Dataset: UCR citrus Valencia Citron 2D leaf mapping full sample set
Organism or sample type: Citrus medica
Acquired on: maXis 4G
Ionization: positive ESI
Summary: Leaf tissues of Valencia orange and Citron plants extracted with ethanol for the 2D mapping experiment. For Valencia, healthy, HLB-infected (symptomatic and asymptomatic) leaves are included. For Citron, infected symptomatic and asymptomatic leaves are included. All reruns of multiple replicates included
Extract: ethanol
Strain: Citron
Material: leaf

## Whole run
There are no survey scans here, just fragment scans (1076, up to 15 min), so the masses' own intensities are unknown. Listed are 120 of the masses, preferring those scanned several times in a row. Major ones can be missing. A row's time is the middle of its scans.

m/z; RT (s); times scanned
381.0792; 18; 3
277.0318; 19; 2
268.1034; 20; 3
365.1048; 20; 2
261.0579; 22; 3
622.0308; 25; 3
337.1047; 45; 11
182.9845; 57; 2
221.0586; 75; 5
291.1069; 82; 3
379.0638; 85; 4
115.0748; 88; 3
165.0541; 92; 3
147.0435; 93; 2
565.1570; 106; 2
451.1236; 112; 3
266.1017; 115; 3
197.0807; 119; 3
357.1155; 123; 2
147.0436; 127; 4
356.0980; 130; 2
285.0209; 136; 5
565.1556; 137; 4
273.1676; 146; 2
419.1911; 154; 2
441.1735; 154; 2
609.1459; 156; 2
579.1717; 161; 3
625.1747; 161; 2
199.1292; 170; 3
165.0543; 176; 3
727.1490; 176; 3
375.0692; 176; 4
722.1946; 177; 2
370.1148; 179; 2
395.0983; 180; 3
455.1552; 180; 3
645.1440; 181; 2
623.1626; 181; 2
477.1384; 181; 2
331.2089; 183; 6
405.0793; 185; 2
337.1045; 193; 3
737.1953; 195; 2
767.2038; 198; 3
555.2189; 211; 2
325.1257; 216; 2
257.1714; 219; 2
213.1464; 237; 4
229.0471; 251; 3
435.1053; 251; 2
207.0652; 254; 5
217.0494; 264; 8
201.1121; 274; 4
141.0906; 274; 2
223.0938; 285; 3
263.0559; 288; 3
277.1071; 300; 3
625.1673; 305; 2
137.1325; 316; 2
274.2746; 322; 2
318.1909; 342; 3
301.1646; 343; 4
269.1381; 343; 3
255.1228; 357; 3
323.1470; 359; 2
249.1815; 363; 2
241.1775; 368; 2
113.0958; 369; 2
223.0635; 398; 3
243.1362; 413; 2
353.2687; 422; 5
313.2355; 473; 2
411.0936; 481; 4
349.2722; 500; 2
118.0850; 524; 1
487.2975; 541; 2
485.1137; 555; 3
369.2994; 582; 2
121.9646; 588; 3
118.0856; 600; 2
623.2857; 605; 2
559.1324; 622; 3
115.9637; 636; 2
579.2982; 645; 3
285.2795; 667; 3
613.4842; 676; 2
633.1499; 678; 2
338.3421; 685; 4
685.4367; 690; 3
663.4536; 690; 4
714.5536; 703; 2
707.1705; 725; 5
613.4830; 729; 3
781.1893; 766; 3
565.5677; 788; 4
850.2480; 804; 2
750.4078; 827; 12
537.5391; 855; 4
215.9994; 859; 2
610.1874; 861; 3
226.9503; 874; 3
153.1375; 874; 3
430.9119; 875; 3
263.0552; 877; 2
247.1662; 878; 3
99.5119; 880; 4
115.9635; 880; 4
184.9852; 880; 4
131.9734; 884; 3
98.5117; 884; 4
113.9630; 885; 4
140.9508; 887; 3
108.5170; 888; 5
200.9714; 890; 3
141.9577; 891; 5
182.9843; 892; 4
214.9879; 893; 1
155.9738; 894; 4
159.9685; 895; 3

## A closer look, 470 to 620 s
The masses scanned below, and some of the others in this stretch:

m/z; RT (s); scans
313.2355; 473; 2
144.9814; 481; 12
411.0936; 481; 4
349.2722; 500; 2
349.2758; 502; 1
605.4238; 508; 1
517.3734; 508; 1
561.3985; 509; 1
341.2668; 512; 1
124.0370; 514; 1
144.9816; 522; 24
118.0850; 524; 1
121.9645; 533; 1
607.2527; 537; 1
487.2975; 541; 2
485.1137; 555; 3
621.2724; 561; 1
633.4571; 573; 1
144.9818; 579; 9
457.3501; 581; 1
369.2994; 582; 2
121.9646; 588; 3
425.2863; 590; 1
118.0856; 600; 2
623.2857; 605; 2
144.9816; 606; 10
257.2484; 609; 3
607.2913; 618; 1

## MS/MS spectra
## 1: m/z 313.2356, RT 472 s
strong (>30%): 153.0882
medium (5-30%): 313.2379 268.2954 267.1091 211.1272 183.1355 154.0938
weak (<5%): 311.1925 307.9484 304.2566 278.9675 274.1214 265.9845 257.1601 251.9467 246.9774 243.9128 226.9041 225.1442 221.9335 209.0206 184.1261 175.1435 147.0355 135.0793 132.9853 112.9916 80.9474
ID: Ion formula probably C18H33O4+. A better scan would help confirm this. Some main peaks are unassigned, so the spectrum may be mixed.

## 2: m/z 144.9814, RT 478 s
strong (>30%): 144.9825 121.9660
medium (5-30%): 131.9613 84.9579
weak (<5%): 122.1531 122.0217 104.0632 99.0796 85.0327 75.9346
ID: Reads as inorganic or metal-containing ion. Estimated probability 0.80.

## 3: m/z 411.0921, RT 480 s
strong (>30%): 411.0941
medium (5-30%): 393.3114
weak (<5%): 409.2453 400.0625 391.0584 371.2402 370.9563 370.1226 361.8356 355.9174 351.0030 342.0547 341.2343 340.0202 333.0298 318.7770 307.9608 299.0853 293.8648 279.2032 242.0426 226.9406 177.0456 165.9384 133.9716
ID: Ion formula probably C22H16N2NaO5+. A better scan would help confirm this.

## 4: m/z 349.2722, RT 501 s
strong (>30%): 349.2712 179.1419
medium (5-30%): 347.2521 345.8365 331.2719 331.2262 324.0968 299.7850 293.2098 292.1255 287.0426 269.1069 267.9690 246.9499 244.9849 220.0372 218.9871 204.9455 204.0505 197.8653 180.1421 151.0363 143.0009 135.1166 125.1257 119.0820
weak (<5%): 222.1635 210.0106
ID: Ion formula probably C22H37O3+. A better scan would help confirm this.

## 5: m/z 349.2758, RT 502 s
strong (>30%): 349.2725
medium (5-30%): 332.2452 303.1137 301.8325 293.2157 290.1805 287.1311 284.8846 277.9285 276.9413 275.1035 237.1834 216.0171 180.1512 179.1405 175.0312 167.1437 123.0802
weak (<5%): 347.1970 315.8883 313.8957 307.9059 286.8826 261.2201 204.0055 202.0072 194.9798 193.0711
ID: Ion formula probably C22H37O3+. A better scan would help confirm this.

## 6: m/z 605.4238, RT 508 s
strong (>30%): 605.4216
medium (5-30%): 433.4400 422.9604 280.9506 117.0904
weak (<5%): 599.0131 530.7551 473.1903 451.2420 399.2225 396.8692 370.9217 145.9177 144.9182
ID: Ion formula probably C30H62NaO10+. This ion alone may not settle the call.

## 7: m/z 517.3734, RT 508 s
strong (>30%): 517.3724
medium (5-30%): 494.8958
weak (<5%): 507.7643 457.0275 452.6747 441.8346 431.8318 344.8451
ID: Ion formula C26H54NaO8+; adduct and structure open. This ion alone may not settle the call.

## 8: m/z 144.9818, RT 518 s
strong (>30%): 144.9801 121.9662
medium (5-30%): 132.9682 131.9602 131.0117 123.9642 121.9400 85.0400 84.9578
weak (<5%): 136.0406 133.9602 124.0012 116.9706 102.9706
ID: Reads as inorganic or metal-containing ion. Estimated probability 0.80.

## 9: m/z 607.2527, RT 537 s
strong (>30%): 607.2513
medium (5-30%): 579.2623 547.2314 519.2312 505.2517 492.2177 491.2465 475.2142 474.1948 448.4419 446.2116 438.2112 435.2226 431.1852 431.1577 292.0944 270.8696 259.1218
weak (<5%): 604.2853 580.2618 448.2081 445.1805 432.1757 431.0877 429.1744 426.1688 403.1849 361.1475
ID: Ion formula probably C35H35N4O6+. A better scan would help confirm this. Estimated probability 0.79.
Assigned peaks: m/z 607.2513 precursor | m/z 579.2623 C34H35N4O5+ | m/z 547.2314 C33H31N4O4+ | m/z 492.2177 C32H30NO4+ | m/z 491.2465 C31H31N4O2+ | m/z 475.2142 C30H27N4O2+ | m/z 474.1948 C34H24N3+ | m/z 446.2116 C31H28NO2+ | m/z 445.1805 C31H25O3+ | m/z 431.1577 C25H23N2O5+ | m/z 431.0877 C28H15O5+ | m/z 429.1744 C21H25N4O6+ | m/z 426.1688 C27H24NO4+ | m/z 403.1849 C21H27N2O6+ | m/z 361.1475 C17H21N4O5+ | m/z 259.1218 C18H15N2+

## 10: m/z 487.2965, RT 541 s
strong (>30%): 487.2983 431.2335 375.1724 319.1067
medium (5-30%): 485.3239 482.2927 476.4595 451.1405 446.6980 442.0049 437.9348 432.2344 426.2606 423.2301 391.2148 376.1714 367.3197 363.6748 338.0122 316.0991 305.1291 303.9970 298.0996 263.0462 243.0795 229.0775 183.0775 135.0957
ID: Likely formula C29H43O4P ([M+H]+, ion C29H44O4P+). A better scan would help confirm this. Estimated probability 0.81.
Structure candidates for C29H43O4P [M+H]+, most likely first: CC(C)(C)c1cc2c(c(C(C)(C)C)c1)OP(=O)(O)Oc1c(cc(C(C)(C)C)cc1C(C)(C)C)C2: 0.35 | C=CC(C)(C)c1ccc(OP(=O)(O)Oc2ccc(C(C)(C)C)cc2C(C)(C)C)c(C(C)(C)C)c1: 0.03 | something else: 0.62
Assigned peaks: m/z 487.2983 precursor | m/z 431.2335 C25H36O4P+ | m/z 375.1724 C21H28O4P+ | m/z 319.1067 C17H20O4P+ | m/z 305.1291 C17H22O3P+ | m/z 243.0795 C18H11O+ | m/z 183.0775 C6H16O4P+

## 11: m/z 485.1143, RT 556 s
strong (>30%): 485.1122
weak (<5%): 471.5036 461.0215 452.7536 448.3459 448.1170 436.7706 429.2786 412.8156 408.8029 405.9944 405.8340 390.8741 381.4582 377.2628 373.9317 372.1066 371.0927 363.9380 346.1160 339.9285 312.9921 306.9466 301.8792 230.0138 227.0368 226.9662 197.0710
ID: Ion formula probably C23H21F3N2NaO3S+. This ion alone may not settle the call.

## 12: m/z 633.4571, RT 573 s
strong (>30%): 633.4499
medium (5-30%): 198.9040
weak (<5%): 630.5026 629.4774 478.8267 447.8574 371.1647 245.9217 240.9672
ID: Ion formula probably C32H66NaO10+. This ion alone may not settle the call.

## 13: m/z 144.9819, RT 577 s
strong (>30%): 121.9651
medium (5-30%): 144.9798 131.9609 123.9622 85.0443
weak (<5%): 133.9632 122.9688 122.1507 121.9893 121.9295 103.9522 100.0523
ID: Reads as inorganic or metal-containing ion. Estimated probability 0.80.

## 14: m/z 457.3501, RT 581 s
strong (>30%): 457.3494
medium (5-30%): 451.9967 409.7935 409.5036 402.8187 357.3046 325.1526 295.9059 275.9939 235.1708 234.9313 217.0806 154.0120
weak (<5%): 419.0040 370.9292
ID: Ion formula C24H50NaO6+; adduct and structure open. This ion alone may not settle the call.

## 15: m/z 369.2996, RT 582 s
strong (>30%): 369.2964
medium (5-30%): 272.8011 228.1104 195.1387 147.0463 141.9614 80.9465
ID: Ion formula probably C22H41O4+.

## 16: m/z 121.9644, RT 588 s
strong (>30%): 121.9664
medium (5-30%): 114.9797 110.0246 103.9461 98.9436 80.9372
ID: Reads as inorganic or metal-containing ion. A better scan would help confirm this. Estimated probability 0.70.

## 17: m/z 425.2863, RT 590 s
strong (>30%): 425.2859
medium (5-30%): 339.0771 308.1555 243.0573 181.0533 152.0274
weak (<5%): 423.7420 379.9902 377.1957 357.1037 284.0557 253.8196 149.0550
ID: Ion formula probably C22H42NaO6+. This ion alone may not settle the call.

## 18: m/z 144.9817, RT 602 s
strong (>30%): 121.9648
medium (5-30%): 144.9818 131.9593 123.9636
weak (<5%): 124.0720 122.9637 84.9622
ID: Reads as inorganic or metal-containing ion. Estimated probability 0.80.

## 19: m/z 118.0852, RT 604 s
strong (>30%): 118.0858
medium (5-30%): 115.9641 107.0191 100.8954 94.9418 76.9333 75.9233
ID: Ion formula probably C5H12NO2+.

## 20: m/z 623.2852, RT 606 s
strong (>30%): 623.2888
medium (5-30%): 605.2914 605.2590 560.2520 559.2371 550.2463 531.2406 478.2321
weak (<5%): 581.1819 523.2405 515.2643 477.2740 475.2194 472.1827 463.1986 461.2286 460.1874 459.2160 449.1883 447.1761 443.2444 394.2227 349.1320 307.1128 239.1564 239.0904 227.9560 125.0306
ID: Ion formula probably C36H39N4O6+. A better scan would help confirm this. Estimated probability 0.79.
Assigned peaks: m/z 623.2888 precursor | m/z 560.2520 C35H34N3O4+ | m/z 559.2371 C34H31N4O4+ | m/z 531.2406 C33H31N4O3+ | m/z 478.2321 C27H32N3O5+ | m/z 472.1827 C27H26N3O5+ | m/z 349.1320 C24H17N2O+ | m/z 307.1128 C23H15O+

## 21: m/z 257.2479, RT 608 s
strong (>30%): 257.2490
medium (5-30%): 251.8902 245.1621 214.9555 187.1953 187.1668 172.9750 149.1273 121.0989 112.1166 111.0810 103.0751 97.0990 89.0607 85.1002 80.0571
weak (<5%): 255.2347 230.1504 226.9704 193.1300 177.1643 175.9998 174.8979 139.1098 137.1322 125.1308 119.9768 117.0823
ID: Ion formula probably C16H33O2+.

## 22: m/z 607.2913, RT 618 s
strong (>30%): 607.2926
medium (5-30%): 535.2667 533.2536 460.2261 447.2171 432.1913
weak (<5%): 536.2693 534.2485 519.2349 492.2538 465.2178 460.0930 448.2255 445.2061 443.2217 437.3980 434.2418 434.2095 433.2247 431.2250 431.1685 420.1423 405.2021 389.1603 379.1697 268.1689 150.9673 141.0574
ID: Ion formula probably C36H39N4O5+. Estimated probability 0.53.
Structure candidates for C36H38N4O5 [M+H]+, most likely first: C=CC1=C(C)C2=NC1=Cc1[nH]c(c(=C(C)O)c1C)=CC1=NC(=CC3=NC(=C2)C(C)=C3CCC(=O)OC)C(CCC(=O)OC)=C1C: 0.15 | C=CC1=C(C)C2=NC1=CC1=NC(=CC3=NC(=Cc4[nH]c(c(=C(C)O)c4C)=C2)C(C)=C3CCC(=O)OC)C(CCC(=O)OC)=C1C: 0.08 | C=Cc1c(C)c2cc3[nH]c(c(C)c3C=C)c(=O)c3nc(cc4[nH]c(cc1[nH]2)c(C)c4CCC(=O)OC)C(CCC(=O)OC)=C3C: 0.05 | something else: 0.72
Assigned peaks: m/z 607.2926 precursor | m/z 535.2667 C33H35N4O3+ | m/z 533.2536 C33H33N4O3+ | m/z 519.2349 C32H31N4O3+ | m/z 492.2538 C33H34NO3+ | m/z 460.2261 C32H30NO2+ | m/z 434.2418 C26H32N3O3+ | m/z 431.1685 C24H23N4O4+ | m/z 405.2021 C26H29O4+ | m/z 389.1603 C22H21N4O3+ | m/z 379.1697 C27H23O2+ | m/z 268.1689 C18H22NO+

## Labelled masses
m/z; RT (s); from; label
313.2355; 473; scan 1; tentatively C18H33O4+ (the spectrum may be mixed)
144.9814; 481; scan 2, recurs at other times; probably an inorganic or metal-containing ion (perhaps background, or a peak's tail)
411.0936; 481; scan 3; tentatively C22H16N2NaO5+
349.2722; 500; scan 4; tentatively C22H37O3+
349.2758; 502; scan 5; tentatively C22H37O3+
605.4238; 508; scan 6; tentatively C30H62NaO10+
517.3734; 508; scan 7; probably C26H54NaO8+
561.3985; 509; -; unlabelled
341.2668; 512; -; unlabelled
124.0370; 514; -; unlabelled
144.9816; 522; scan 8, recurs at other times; probably an inorganic or metal-containing ion (perhaps background, or a peak's tail)
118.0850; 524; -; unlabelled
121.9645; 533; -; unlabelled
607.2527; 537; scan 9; tentatively C35H35N4O6+
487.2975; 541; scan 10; probably C29H43O4P [M+H]+
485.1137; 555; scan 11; tentatively C23H21F3N2NaO3S+
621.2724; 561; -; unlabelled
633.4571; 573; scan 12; tentatively C32H66NaO10+
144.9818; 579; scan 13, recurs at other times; probably an inorganic or metal-containing ion (perhaps background, or a peak's tail)
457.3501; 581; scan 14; probably C24H50NaO6+
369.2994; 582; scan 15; tentatively C22H41O4+
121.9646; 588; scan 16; probably an inorganic or metal-containing ion
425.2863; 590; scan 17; tentatively C22H42NaO6+
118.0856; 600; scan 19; tentatively C5H12NO2+
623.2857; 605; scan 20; tentatively C36H39N4O6+
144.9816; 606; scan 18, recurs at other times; probably an inorganic or metal-containing ion (perhaps background, or a peak's tail)
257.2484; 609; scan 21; tentatively C16H33O2+
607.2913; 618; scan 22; tentatively C36H39N4O5+